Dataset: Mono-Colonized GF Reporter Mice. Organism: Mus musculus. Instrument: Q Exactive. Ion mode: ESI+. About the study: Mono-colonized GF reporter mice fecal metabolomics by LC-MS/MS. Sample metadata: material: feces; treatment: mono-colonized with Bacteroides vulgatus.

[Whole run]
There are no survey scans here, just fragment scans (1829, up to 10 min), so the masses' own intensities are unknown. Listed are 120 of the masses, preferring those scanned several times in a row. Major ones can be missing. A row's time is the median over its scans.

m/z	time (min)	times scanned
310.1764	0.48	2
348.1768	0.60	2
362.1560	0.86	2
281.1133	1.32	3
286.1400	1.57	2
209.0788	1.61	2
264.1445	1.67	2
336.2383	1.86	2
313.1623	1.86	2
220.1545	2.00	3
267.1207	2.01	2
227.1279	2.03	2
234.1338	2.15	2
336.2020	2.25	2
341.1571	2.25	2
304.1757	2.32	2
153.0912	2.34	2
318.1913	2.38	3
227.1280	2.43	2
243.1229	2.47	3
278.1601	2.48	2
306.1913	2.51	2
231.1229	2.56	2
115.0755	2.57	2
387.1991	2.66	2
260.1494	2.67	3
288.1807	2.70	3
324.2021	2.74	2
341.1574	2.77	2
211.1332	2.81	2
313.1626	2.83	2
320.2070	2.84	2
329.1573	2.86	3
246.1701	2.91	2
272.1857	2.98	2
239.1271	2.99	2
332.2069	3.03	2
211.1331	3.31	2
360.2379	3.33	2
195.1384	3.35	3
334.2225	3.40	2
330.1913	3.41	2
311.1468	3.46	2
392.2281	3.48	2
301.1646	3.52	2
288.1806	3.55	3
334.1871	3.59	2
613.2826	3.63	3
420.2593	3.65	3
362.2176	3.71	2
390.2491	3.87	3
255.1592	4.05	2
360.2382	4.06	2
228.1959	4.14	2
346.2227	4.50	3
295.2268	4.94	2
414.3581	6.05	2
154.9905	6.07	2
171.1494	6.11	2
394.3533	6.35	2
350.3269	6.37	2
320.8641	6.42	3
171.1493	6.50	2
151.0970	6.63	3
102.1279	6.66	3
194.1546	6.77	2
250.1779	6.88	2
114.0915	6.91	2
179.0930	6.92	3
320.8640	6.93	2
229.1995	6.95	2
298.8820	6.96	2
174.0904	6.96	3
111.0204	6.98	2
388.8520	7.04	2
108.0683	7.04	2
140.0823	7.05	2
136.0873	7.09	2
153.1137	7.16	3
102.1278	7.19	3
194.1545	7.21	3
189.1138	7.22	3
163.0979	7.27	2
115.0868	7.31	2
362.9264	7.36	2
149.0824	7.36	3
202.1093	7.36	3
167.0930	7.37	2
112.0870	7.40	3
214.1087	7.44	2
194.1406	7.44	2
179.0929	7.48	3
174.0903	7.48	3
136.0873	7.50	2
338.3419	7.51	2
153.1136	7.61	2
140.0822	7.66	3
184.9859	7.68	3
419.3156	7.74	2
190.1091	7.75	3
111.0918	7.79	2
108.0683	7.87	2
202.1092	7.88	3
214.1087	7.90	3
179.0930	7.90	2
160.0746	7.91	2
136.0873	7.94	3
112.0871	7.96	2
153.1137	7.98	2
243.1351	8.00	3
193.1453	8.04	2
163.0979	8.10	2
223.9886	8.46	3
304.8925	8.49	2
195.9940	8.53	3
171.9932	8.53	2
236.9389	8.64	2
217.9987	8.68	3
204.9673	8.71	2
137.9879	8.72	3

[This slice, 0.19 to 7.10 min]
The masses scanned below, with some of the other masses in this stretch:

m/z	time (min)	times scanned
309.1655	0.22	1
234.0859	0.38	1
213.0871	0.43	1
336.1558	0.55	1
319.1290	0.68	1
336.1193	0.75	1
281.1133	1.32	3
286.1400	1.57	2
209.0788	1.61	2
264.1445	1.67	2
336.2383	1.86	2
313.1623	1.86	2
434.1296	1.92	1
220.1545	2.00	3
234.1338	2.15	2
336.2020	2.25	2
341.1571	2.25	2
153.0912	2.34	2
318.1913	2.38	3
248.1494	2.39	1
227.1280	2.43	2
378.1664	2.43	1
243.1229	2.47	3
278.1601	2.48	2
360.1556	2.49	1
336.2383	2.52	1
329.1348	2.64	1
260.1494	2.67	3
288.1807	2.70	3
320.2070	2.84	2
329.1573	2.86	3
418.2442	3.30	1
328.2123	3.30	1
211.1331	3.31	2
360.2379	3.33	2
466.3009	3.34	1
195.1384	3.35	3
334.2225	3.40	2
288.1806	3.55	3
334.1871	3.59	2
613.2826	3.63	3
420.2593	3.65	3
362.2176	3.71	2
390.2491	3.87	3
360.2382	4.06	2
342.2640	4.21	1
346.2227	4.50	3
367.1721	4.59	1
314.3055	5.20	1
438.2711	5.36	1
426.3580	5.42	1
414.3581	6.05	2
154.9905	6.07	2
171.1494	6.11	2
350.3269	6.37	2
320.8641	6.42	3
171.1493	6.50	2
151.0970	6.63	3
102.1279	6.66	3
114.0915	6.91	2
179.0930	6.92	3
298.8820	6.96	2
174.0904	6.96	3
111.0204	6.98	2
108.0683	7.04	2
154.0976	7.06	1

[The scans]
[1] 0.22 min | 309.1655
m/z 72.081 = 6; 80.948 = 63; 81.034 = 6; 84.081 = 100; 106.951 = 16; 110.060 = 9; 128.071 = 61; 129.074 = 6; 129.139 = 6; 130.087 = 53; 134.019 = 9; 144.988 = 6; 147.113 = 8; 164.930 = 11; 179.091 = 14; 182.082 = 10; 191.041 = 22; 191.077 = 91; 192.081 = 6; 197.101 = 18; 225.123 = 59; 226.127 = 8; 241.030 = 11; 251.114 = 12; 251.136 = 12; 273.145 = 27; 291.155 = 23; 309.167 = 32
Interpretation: Ion C12H25N2O7+, likely [M+H]+ of C12H24N2O7; structure open.
Annotated peaks:
72.081: C4H10N+
81.034: C5H5O+
84.081: C5H10N+
110.060: C6H8NO+
128.071: C6H10NO2+
129.139: C7H17N2+
130.087: C6H12NO2+
144.988: C3HN2O5+
147.113: C6H15N2O2+
182.082: C9H12NO3+
225.123: C11H17N2O3+
273.145: C12H21N2O5+ (loss of 2 H2O)
291.155: C12H23N2O6+ (loss of H2O)
309.167: C12H25N2O7+ precursor
Ranked candidates for C12H24N2O7 [M+H]+:
fructosyl-lysine, NC(CCCCNCC(=O)C(O)C(O)C(O)CO)C(=O)O: 0.39
NCCCCC(NCC(=O)C(O)C(O)C(O)CO)C(=O)O: 0.03
none of these: 0.58

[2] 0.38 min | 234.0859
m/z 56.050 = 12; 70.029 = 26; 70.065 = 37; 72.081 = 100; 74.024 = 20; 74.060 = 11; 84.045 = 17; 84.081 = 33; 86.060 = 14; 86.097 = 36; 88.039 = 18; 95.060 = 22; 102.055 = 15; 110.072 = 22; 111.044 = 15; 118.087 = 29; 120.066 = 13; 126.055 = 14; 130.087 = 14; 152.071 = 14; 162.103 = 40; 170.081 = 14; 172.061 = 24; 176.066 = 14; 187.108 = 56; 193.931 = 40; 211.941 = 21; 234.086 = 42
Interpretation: Ion formula probably C9H13N3NaO3+. Another ion of the same compound would help confirm this.
Annotated peaks:
56.050: C3H6N+
70.029: C3H4NO+
70.065: C4H8N+
72.081: C4H10N+
74.024: C2H4NO2+
74.060: C3H8NO+
84.045: C4H6NO+
84.081: C5H10N+
86.060: C4H8NO+
86.097: C5H12N+
88.039: C3H6NO2+
95.060: C5H7N2+
102.055: C4H8NO2+
110.072: C5H8N3+
111.044: C6H7O2+
118.087: C5H12NO2+
120.066: C4H10NO3+
126.055: C6H8NO2+
130.087: C6H12NO2+
152.071: C8H10NO2+ (loss of CH3N2NaO)
170.081: C8H12NO3+ (loss of CHN2Na)
172.061: C8H9N2NaO+•
234.086: C9H13N3NaO3+ precursor

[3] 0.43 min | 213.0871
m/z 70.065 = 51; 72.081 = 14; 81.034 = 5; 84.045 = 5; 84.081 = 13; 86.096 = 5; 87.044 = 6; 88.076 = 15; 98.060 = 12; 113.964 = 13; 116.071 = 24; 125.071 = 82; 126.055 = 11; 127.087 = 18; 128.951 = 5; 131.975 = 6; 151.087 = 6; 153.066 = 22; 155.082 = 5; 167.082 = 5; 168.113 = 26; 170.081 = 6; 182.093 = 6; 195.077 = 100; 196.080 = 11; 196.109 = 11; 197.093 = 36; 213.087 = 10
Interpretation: Ion C9H13N2O4+, likely [M+H]+ of C9H12N2O4; structure open. Likely class: Carboxylic acids and derivatives.
Annotated peaks:
70.065: C4H8N+
72.081: C4H10N+
81.034: C5H5O+
84.045: C4H6NO+
84.081: C5H10N+
87.044: C4H7O2+
88.076: C4H10NO+
98.060: C5H8NO+
116.071: C5H10NO2+ (loss of C4H3NO2)
125.071: C6H9N2O+ (loss of C3H4O3)
126.055: C6H8NO2+ (loss of C3H5NO2)
127.087: C6H11N2O+ (loss of C3H2O3)
151.087: C8H11N2O+ (loss of CH2O3)
153.066: C7H9N2O2+ (loss of C2H4O2)
155.082: C7H11N2O2+ (loss of C2H2O2)
167.082: C8H11N2O2+ (loss of CH2O2)
170.081: C8H12NO3+ (loss of HNCO)
195.077: C9H11N2O3+ (loss of H2O)
213.087: C9H13N2O4+ precursor
Ranked candidates for C9H12N2O4 [M+H]+:
O=C(O)CC1NC(=O)C2CCCN2C1=O: 0.19
none of these: 0.81

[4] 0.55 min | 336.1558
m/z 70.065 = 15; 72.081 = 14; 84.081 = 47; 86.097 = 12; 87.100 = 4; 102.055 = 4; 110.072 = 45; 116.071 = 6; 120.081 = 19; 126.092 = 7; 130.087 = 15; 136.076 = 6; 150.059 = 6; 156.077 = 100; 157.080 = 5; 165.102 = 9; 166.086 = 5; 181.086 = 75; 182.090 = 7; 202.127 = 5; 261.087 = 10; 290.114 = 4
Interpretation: Ion C16H22N3O5+, likely [M+H]+ of C16H21N3O5; structure open. Likely class: Carboxylic acids and derivatives.
Annotated peaks:
70.065: C4H8N+
72.081: C4H10N+
84.081: C5H10N+
86.097: C5H12N+
102.055: C4H8NO2+
110.072: C5H8N3+
116.071: C5H10NO2+
120.081: C8H10N+
126.092: C7H12NO+
130.087: C6H12NO2+
136.076: C8H10NO+
156.077: C6H10N3O2+
165.102: C9H13N2O+
166.086: C9H12NO2+
181.086: C10H13O3+
261.087: C13H13N2O4+ (loss of C3H9NO)
290.114: C14H16N3O4+ (loss of C2H6O)
Ranked candidates for C16H21N3O5 [M+H]+:
COc1cc(C(C)NC(Cc2cnc[nH]2)C(=O)O)cc(OC)c1O (in silico): 0.15
none of these: 0.85

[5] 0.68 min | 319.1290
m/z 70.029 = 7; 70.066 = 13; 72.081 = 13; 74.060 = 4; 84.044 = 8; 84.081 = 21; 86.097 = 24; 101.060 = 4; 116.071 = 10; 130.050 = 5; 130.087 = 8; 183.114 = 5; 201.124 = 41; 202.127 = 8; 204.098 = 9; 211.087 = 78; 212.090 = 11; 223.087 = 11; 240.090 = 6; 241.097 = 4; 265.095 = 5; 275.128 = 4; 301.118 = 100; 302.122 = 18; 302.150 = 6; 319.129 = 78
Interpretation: Ion C16H19N2O5+, likely [M+H]+ of C16H18N2O5; structure open.
Annotated peaks:
70.029: C3H4NO+
70.066: C4H8N+
72.081: C4H10N+
74.060: C3H8NO+
84.044: C4H6NO+
84.081: C5H10N+
86.097: C5H12N+
101.060: C5H9O2+
116.071: C5H10NO2+
130.050: C5H8NO3+
130.087: C6H12NO2+
183.114: C9H15N2O2+
211.087: C13H11N2O+
223.087: C14H11N2O+
241.097: C14H13N2O2+ (loss of C2H6O3)
301.118: C16H17N2O4+ (loss of H2O)
319.129: C16H19N2O5+ precursor
Ranked candidates for C16H18N2O5 [M+H]+:
1-(9H-pyrido[3,4-b]indol-1-yl)pentane-1,2,3,4,5-pentol, OCC(O)C(O)C(O)C(O)c1nccc2c1[nH]c1ccccc12 (in silico): 0.11
OCc1cc2c([nH]c3ccccc32)c(C(O)C(O)C(O)CO)n1: 0.06
1-(1H-perimidin-2-yl)pentane-1,2,3,4,5-pentol, OCC(O)C(O)C(O)C(O)C1=Nc2cccc3cccc(c23)N1: 0.04
none of these: 0.79

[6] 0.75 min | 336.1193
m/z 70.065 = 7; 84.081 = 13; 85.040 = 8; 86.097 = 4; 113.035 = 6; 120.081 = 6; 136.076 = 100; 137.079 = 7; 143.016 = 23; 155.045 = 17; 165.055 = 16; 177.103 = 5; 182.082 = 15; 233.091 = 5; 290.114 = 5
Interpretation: Ion formula probably C15H18N3O6+.
Annotated peaks:
70.065: C4H8N+
84.081: C5H10N+
85.040: C3H5N2O+
86.097: C5H12N+
113.035: C4H5N2O2+
120.081: C8H10N+
136.076: C8H10NO+
155.045: C6H7N2O3+
165.055: C9H9O3+
177.103: C10H13N2O+
182.082: C9H12NO3+
290.114: C14H16N3O4+ (loss of CH2O2)
Ranked candidates for C15H19N3O7 [M+H-H2O]+:
Asp-Gly-Tyr, NC(CC(=O)O)C(=O)NCC(=O)NC(Cc1ccc(O)cc1)C(=O)O: 0.11
none of these: 0.89

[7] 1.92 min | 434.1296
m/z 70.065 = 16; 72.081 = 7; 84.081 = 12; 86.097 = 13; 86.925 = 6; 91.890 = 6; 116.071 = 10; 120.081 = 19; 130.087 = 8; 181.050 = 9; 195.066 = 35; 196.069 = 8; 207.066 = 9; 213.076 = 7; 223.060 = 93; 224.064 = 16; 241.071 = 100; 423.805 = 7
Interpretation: Composition C17H24NO12+; not identified further. Likely class: Organooxygen compounds.
Annotated peaks:
181.050: C9H9O4+
195.066: C10H11O4+
207.066: C11H11O4+
213.076: C10H13O5+
223.060: C11H11O5+
241.071: C11H13O6+

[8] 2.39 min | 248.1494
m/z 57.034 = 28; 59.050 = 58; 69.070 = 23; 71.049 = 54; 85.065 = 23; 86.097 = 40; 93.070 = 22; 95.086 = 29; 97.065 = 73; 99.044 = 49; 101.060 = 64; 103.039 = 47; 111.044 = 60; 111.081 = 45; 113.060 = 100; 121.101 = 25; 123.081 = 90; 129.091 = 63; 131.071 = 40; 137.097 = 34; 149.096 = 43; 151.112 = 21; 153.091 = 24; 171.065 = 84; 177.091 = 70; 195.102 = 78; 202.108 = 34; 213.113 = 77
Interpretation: Ion formula probably C11H22NO5+.
Annotated peaks:
57.034: C3H5O+
59.050: C3H7O+
69.070: C5H9+
71.049: C4H7O+
85.065: C5H9O+
93.070: C7H9+
95.086: C7H11+
97.065: C6H9O+
99.044: C5H7O2+
101.060: C5H9O2+
103.039: C4H7O3+
111.044: C6H7O2+
111.081: C7H11O+
113.060: C6H9O2+
121.101: C9H13+
129.091: C7H13O2+
131.071: C6H11O3+
137.097: C9H13O+
149.096: C10H13O+
151.112: C10H15O+
153.091: C9H13O2+
171.065: C8H11O4+
177.091: C11H13O2+
195.102: C11H15O3+ (loss of 2 H2O + NH3)
202.108: C9H16NO4+ (loss of C2H6O)
213.113: C11H17O4+ (loss of H2O + NH3)

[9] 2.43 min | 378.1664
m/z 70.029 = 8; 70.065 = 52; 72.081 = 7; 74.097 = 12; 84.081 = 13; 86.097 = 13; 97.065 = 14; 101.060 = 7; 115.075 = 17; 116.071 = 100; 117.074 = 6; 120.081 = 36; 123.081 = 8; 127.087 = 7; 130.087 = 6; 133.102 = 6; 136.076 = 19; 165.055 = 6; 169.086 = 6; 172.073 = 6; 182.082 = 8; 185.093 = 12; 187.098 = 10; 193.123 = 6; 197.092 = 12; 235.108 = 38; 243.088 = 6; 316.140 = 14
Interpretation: Ion C18H24N3O6+, likely [M+H]+ of C18H23N3O6; structure open.
Annotated peaks:
70.029: C3H4NO+
70.065: C4H8N+
72.081: C4H10N+
74.097: C4H12N+
84.081: C5H10N+
86.097: C5H12N+
97.065: C6H9O+
101.060: C5H9O2+
115.075: C6H11O2+
116.071: C5H10NO2+
120.081: C8H10N+
127.087: C6H11N2O+
130.087: C6H12NO2+
133.102: C10H13+
136.076: C8H10NO+
165.055: C9H9O3+
169.086: C9H13O3+
182.082: C9H12NO3+
185.093: C8H13N2O3+
187.098: C9H15O4+
193.123: C12H17O2+
197.092: C9H13N2O3+
235.108: C12H15N2O3+
243.088: C11H15O6+
Ranked candidates for C18H23N3O6 [M+H]+:
Asp-Phe-Pro, NC(CC(=O)O)C(=O)NC(Cc1ccccc1)C(=O)N1CCCC1C(=O)O: 0.43
none of these: 0.57

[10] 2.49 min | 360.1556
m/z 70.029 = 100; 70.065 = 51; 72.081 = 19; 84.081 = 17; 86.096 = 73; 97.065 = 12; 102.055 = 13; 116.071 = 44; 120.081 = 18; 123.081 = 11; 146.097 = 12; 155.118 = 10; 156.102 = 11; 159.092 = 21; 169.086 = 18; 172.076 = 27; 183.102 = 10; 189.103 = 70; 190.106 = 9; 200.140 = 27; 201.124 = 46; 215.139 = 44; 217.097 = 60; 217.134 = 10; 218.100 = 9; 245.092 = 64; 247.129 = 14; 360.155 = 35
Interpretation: Composition C18H22N3O5+; not identified further. Another ion of the same compound would help confirm this.
Annotated peaks:
70.029: C3H4NO+
70.065: C4H8N+
72.081: C4H10N+
84.081: C5H10N+
86.096: C5H12N+
97.065: C6H9O+
102.055: C4H8NO2+
116.071: C5H10NO2+
120.081: C8H10N+
146.097: C10H12N+
155.118: C8H15N2O+
156.102: C8H14NO2+
159.092: C10H11N2+
169.086: C9H13O3+
172.076: C11H10NO+
183.102: C10H15O3+
189.103: C11H13N2O+
201.124: C9H17N2O3+
217.097: C12H13N2O2+
217.134: C13H17N2O+
245.092: C13H13N2O3+
360.155: C18H22N3O5+ precursor

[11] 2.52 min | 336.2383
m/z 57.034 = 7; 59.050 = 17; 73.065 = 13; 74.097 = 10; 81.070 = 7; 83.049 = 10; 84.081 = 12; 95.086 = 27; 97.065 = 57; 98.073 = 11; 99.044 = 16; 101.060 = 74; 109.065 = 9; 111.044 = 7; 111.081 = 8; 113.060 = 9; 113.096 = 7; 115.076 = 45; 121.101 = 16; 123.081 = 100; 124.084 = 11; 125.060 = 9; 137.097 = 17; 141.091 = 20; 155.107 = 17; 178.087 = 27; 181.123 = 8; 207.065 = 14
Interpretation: Composition C16H34NO6+; not identified further.
Annotated peaks:
57.034: C3H5O+
59.050: C3H7O+
73.065: C4H9O+
81.070: C6H9+
83.049: C5H7O+
95.086: C7H11+
97.065: C6H9O+
99.044: C5H7O2+
101.060: C5H9O2+
109.065: C7H9O+
111.044: C6H7O2+
111.081: C7H11O+
113.060: C6H9O2+
113.096: C7H13O+
115.076: C6H11O2+
121.101: C9H13+
125.060: C7H9O2+
137.097: C9H13O+
141.091: C8H13O2+
155.107: C9H15O2+
178.087: C10H12NO2+
181.123: C11H17O2+

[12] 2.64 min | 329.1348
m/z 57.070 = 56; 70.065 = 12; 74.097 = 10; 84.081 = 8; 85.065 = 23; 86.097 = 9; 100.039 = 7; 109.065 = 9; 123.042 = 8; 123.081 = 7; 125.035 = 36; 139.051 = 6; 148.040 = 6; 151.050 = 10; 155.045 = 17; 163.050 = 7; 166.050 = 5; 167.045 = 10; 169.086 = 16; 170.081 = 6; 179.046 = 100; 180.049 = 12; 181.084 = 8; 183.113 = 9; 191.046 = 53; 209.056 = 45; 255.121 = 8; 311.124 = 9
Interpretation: Ion C14H21N2O7+, likely [M+H]+ of C14H20N2O7; structure open.
Annotated peaks:
57.070: C4H9+
70.065: C4H8N+
74.097: C4H12N+
84.081: C5H10N+
85.065: C5H9O+
86.097: C5H12N+
100.039: C4H6NO2+
109.065: C7H9O+
125.035: C5H5N2O2+
139.051: C6H7N2O2+
148.040: C8H6NO2+
151.050: C7H7N2O2+
155.045: C6H7N2O3+
163.050: C8H7N2O2+
166.050: C8H8NO3+
167.045: C7H7N2O3+
169.086: C9H13O3+
170.081: C8H12NO3+
179.046: C8H7N2O3+
183.113: C9H15N2O2+
209.056: C9H9N2O4+
311.124: C14H19N2O6+ (loss of H2O)

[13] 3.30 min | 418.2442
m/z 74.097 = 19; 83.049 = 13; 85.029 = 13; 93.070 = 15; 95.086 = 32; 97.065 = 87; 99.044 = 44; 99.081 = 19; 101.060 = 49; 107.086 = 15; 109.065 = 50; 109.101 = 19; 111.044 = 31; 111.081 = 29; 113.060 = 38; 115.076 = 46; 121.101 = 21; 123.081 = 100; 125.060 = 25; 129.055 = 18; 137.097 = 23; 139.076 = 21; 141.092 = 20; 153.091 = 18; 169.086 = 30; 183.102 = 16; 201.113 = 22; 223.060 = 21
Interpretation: Ion formula probably C20H36NO8+.
Annotated peaks:
83.049: C5H7O+
85.029: C4H5O2+
93.070: C7H9+
95.086: C7H11+
97.065: C6H9O+
99.044: C5H7O2+
99.081: C6H11O+
101.060: C5H9O2+
107.086: C8H11+
109.065: C7H9O+
109.101: C8H13+
111.044: C6H7O2+
111.081: C7H11O+
113.060: C6H9O2+
115.076: C6H11O2+
121.101: C9H13+
125.060: C7H9O2+
129.055: C6H9O3+
137.097: C9H13O+
139.076: C8H11O2+
141.092: C8H13O2+
153.091: C9H13O2+
169.086: C9H13O3+
183.102: C10H15O3+
201.113: C10H17O4+
223.060: C11H11O5+

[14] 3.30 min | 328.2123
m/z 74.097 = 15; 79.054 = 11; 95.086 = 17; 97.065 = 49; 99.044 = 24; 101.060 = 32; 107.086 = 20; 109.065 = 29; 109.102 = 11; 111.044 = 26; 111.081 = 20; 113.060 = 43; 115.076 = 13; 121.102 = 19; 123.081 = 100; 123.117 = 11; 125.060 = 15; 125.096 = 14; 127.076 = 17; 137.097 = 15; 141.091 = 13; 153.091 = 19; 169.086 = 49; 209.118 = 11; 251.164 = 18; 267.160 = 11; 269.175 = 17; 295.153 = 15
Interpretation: Composition C17H30NO5+; not identified further.
Annotated peaks:
79.054: C6H7+
95.086: C7H11+
97.065: C6H9O+
99.044: C5H7O2+
101.060: C5H9O2+
107.086: C8H11+
109.065: C7H9O+
109.102: C8H13+
111.044: C6H7O2+
111.081: C7H11O+
113.060: C6H9O2+
115.076: C6H11O2+
121.102: C9H13+
123.117: C9H15+
125.060: C7H9O2+
125.096: C8H13O+
127.076: C7H11O2+
137.097: C9H13O+
141.091: C8H13O2+
153.091: C9H13O2+
169.086: C9H13O3+
209.118: C12H17O3+
251.164: C15H23O3+ (loss of C2H7NO2)
267.160: C15H23O4+ (loss of C2H7NO)
269.175: C15H25O4+ (loss of C2H5NO)

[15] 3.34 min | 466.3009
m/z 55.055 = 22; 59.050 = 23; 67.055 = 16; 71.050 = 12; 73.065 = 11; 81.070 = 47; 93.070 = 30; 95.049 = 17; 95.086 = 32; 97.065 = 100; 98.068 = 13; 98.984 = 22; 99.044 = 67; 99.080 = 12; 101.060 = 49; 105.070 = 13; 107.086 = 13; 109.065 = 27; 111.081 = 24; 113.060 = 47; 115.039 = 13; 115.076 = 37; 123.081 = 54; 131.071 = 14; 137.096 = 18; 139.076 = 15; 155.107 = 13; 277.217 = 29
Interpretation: Ion C22H44NO9+, likely [M+NH4]+ of C22H40O9; structure open.
Annotated peaks:
55.055: C4H7+
59.050: C3H7O+
67.055: C5H7+
71.050: C4H7O+
73.065: C4H9O+
81.070: C6H9+
93.070: C7H9+
95.049: C6H7O+
95.086: C7H11+
97.065: C6H9O+
99.044: C5H7O2+
99.080: C6H11O+
101.060: C5H9O2+
105.070: C8H9+
107.086: C8H11+
109.065: C7H9O+
111.081: C7H11O+
113.060: C6H9O2+
115.039: C5H7O3+
115.076: C6H11O2+
131.071: C6H11O3+
137.096: C9H13O+
139.076: C8H11O2+
155.107: C9H15O2+

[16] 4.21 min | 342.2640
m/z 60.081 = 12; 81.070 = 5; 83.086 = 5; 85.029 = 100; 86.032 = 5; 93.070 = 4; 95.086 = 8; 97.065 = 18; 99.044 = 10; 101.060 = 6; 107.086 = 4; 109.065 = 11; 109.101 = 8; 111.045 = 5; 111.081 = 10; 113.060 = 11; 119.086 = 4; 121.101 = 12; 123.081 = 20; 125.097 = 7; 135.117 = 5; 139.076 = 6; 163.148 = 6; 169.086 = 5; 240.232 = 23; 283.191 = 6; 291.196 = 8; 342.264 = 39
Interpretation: Fragments are those of a acylcarnitine. Mass fits CAR 12:1, C19H35NO4, as [M+H]+.
Annotated peaks:
60.081: C3H10N+
81.070: C6H9+
83.086: C6H11+
85.029: C4H5O2+
93.070: C7H9+
95.086: C7H11+
97.065: C6H9O+
99.044: C5H7O2+
101.060: C5H9O2+
107.086: C8H11+
109.065: C7H9O+
109.101: C8H13+
111.045: C6H7O2+
111.081: C7H11O+
113.060: C6H9O2+
119.086: C9H11+
121.101: C9H13+
125.097: C8H13O+
135.117: C10H15+
139.076: C8H11O2+
163.148: C12H19+
169.086: C9H13O3+
240.232: C15H30NO+
283.191: C16H27O4+ (loss of C3H9N)
342.264: C19H36NO4+ precursor

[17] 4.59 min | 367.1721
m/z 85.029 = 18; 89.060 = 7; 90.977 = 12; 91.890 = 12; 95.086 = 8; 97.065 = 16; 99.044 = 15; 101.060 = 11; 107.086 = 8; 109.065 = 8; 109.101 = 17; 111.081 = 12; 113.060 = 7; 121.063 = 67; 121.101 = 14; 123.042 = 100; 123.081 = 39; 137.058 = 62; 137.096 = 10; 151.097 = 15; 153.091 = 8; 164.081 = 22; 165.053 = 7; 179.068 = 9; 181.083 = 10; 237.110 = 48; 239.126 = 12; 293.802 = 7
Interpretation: Ion C17H28NaO7+, likely [M+Na]+ of C17H28O7; structure open.
Annotated peaks:
85.029: C4H5O2+
89.060: C4H9O2+
95.086: C7H11+
97.065: C6H9O+
99.044: C5H7O2+
101.060: C5H9O2+
107.086: C8H11+
109.065: C7H9O+
109.101: C8H13+
111.081: C7H11O+
113.060: C6H9O2+
121.063: C6H10NaO+
121.101: C9H13+
123.042: C5H8NaO2+
137.058: C6H10NaO2+
137.096: C9H13O+
151.097: C6H15O4+
153.091: C9H13O2+
165.053: C7H10NaO3+
179.068: C8H12NaO3+
181.083: C8H14NaO3+
237.110: C11H18NaO4+
239.126: C11H20NaO4+

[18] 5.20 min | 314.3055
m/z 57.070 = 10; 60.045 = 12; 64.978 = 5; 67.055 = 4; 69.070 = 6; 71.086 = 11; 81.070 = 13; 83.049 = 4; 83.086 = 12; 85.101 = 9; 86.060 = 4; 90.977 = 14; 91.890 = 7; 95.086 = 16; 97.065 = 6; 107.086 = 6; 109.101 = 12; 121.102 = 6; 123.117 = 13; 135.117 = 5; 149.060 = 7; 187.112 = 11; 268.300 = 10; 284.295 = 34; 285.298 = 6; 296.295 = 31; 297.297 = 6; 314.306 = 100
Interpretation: Composition C19H40NO2+; not identified further.
Annotated peaks:
57.070: C4H9+
60.045: C2H6NO+
67.055: C5H7+
69.070: C5H9+
71.086: C5H11+
81.070: C6H9+
83.049: C5H7O+
83.086: C6H11+
85.101: C6H13+
86.060: C4H8NO+
95.086: C7H11+
97.065: C6H9O+
107.086: C8H11+
109.101: C8H13+
121.102: C9H13+
123.117: C9H15+
135.117: C10H15+
268.300: C18H38N+ (loss of CH2O2)
284.295: C18H38NO+ (loss of CH2O)
296.295: C19H38NO+ (loss of H2O)
314.306: C19H40NO2+ precursor
Ranked candidates for C19H39NO2 [M+H]+:
2-amino-1-hydroxynonadecan-3-one, CCCCCCCCCCCCCCCCC(=O)C(N)CO: 0.10
none of these: 0.90

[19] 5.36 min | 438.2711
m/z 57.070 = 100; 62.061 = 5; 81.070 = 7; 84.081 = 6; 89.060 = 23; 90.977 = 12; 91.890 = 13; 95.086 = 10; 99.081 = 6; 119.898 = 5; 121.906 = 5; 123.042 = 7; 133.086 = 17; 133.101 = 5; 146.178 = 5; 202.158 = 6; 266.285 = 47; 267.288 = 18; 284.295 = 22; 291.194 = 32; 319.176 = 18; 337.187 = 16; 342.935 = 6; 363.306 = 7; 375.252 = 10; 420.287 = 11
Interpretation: Fragments with one fitting formula: 133.101 C10H13+, 133.086 C6H13O3+, 99.081 C6H11O+, 95.086 C7H11+, 89.060 C4H9O2+, 84.081 C5H10N+, 81.070 C6H9+, 62.061 C2H8NO+, 57.070 C4H9+. No formula scored well. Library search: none.

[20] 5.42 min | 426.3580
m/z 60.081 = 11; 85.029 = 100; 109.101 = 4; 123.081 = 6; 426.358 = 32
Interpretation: [M+H]+ of CAR 18:1, C25H47NO4 (rule-based lipid annotation).
Annotated peaks:
60.081: C3H10N+
85.029: C4H5O2+
109.101: C8H13+
426.358: C25H48NO4+ precursor

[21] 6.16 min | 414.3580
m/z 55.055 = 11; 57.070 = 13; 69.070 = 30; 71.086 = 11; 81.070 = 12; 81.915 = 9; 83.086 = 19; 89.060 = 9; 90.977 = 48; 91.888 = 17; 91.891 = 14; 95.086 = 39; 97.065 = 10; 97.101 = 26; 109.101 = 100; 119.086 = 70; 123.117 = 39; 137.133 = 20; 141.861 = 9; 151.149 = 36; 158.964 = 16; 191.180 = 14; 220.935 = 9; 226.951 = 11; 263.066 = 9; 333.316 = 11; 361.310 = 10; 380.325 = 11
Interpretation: Ion C24H48NO4+, likely [M+NH4]+ of C24H44O4; structure open.
Annotated peaks:
55.055: C4H7+
57.070: C4H9+
69.070: C5H9+
71.086: C5H11+
81.070: C6H9+
83.086: C6H11+
95.086: C7H11+
97.065: C6H9O+
97.101: C7H13+
109.101: C8H13+
119.086: C9H11+
123.117: C9H15+
137.133: C10H17+
151.149: C11H19+
191.180: C14H23+
333.316: C23H41O+
361.310: C24H41O2+ (loss of 2 H2O + NH3)

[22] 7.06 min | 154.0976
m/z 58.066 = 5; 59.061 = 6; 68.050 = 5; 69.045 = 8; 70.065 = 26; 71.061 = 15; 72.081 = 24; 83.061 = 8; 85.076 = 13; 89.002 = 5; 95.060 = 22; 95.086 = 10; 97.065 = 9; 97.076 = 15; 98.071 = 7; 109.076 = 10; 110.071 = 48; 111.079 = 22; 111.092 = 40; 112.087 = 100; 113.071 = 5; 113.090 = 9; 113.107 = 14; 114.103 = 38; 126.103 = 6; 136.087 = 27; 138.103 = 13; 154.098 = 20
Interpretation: [M+H]+ of C7H11N3O; best candidate, uncertain: N-Acetylhistamine, CC(=O)NCCc1c[nH]cn1.
Annotated peaks:
58.066: C3H8N+ (loss of C4H4N2O)
59.061: C2H7N2+ (loss of C5H5NO)
68.050: C4H6N+ (loss of C3H6N2O)
69.045: C3H5N2+ (loss of C4H7NO)
70.065: C4H8N+ (loss of C3H4N2O)
71.061: C3H7N2+ (loss of C4H5NO)
72.081: C4H10N+ (loss of C3H2N2O)
83.061: C4H7N2+ (loss of C3H5NO)
85.076: C4H9N2+ (loss of C3H3NO)
95.060: C5H7N2+ (loss of C2H5NO)
97.065: C6H9O+ (loss of CH3N3)
97.076: C5H9N2+ (loss of C2H3NO)
98.071: C4H8N3+ (loss of C3H4O)
109.076: C6H9N2+ (loss of CH3NO)
110.071: C5H8N3+ (loss of C2H4O)
111.092: C6H11N2+ (loss of HNCO)
112.087: C5H10N3+ (loss of C2H2O)
113.071: C5H9N2O+ (loss of C2H3N)
126.103: C6H12N3+ (loss of CO)
136.087: C7H10N3+ (loss of H2O)
154.098: C7H12N3O+ precursor
Ranked candidates for C7H11N3O [M+H]+:
N-Acetylhistamine, CC(=O)NCCc1c[nH]cn1: 0.58
none of these: 0.42

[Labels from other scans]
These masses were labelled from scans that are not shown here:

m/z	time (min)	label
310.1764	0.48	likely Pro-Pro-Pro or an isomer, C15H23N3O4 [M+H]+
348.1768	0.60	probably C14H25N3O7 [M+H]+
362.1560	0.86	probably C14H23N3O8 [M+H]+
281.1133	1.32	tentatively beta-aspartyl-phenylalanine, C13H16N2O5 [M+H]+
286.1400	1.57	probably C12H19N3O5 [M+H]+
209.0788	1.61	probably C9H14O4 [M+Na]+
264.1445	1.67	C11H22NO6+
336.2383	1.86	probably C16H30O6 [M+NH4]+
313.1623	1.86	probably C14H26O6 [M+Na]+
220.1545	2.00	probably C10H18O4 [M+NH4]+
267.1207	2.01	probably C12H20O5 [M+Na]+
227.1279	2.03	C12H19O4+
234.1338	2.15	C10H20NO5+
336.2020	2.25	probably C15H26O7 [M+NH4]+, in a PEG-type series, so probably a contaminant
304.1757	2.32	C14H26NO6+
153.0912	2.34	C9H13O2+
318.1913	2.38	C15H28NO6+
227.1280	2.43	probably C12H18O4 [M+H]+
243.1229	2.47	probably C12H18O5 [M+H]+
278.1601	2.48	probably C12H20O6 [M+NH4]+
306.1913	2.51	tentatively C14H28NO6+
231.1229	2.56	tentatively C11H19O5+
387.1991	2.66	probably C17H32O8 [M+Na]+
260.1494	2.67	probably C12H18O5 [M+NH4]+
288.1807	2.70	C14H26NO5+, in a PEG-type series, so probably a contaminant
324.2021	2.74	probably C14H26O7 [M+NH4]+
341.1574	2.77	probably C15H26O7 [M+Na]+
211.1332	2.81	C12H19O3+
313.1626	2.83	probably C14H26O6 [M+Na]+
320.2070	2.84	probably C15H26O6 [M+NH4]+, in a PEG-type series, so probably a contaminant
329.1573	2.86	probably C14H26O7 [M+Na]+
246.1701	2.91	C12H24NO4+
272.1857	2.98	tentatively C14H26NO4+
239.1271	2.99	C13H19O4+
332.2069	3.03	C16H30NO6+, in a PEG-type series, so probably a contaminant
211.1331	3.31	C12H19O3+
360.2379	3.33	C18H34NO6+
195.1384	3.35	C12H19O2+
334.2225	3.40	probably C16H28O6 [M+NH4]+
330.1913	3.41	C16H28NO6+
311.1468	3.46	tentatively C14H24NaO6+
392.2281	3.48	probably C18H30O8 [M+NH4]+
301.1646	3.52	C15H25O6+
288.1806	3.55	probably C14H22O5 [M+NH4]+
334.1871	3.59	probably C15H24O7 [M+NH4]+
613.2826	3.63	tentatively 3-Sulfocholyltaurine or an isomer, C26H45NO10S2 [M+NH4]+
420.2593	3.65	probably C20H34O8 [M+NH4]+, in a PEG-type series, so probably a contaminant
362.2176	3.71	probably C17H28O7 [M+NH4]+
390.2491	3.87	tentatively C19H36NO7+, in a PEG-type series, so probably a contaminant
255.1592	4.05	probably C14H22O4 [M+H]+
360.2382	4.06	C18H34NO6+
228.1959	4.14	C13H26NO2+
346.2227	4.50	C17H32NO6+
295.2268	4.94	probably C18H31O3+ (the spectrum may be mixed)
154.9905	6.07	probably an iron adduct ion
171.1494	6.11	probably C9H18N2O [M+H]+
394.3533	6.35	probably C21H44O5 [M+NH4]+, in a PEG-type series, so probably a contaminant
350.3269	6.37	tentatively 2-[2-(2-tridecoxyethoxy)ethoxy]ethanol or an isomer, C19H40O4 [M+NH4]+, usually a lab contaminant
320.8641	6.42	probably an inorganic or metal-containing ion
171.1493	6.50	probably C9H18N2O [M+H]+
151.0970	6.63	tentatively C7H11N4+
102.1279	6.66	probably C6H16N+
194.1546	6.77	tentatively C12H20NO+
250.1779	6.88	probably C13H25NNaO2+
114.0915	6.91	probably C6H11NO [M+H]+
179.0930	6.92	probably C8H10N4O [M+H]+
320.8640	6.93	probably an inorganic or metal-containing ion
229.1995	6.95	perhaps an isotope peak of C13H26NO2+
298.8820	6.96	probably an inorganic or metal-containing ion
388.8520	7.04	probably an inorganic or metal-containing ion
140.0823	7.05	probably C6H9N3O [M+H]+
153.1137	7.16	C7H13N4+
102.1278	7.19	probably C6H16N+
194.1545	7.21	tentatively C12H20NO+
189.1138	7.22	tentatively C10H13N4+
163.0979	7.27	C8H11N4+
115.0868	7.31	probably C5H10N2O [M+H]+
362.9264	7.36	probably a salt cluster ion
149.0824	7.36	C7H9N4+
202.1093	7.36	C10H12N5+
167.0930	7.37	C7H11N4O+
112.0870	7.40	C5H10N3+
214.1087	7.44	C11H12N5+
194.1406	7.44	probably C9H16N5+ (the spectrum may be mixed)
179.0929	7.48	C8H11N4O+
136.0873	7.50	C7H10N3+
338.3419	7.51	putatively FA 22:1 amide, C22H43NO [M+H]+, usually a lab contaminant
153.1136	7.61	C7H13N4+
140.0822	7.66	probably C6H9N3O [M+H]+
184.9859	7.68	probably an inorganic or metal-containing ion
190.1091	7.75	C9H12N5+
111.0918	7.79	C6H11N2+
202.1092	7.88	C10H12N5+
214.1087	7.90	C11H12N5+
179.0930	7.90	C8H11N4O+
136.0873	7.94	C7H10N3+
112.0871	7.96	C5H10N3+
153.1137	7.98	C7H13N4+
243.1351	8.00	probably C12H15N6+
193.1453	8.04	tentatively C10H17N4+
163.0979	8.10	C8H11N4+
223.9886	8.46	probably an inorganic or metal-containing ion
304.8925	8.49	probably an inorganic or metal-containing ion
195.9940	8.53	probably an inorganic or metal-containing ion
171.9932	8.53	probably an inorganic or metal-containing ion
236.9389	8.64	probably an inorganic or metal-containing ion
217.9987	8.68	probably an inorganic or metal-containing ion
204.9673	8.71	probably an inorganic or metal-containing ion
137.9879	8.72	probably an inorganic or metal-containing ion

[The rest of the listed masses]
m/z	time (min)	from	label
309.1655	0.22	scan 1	probably C12H24N2O7 [M+H]+
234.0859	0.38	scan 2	tentatively C9H13N3NaO3+
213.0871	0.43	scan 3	probably C9H12N2O4 [M+H]+
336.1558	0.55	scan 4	probably C16H21N3O5 [M+H]+
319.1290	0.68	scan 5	probably C16H18N2O5 [M+H]+
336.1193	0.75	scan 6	tentatively C15H18N3O6+
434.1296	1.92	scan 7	C17H24NO12+
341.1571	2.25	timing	probably [M+Na]+ of the molecule that gives 336.2020 (C15H26O7), in a PEG-type series, so probably a contaminant
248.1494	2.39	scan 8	tentatively C11H22NO5+, in a PEG-type series, so probably a contaminant
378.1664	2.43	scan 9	probably C18H23N3O6 [M+H]+
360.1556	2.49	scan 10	probably C18H22N3O5+
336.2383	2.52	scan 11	C16H34NO6+
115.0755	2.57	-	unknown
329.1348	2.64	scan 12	probably C14H20N2O7 [M+H]+
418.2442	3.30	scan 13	tentatively C20H36NO8+
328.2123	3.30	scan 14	C17H30NO5+
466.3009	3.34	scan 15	probably C22H40O9 [M+NH4]+, in a PEG-type series, so probably a contaminant
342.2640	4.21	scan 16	CAR 12:1, C19H35NO4 [M+H]+
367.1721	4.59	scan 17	probably C17H28O7 [M+Na]+
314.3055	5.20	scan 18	C19H40NO2+
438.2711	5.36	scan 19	unknown
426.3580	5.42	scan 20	CAR 18:1, C25H47NO4 [M+H]+
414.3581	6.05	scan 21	probably C24H44O4 [M+NH4]+
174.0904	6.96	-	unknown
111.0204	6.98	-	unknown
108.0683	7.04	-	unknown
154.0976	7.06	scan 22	tentatively N-Acetylhistamine, C7H11N3O [M+H]+
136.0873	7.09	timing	probably [M+H-H2O]+ of the molecule that gives 154.0976 (tentatively N-Acetylhistamine)
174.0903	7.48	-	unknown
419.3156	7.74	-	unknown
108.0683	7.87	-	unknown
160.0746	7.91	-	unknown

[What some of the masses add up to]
- At 2.25 min, 2 masses probably come from one molecule, C15H26O7, in a PEG-type series, so probably a contaminant: 336.2020 [M+NH4]+ and 341.1571 [M+Na]+.
- At 7.06 min, 2 masses probably come from one molecule, tentatively N-Acetylhistamine (C7H11N3O): 154.0976 [M+H]+ and 136.0873 [M+H-H2O]+.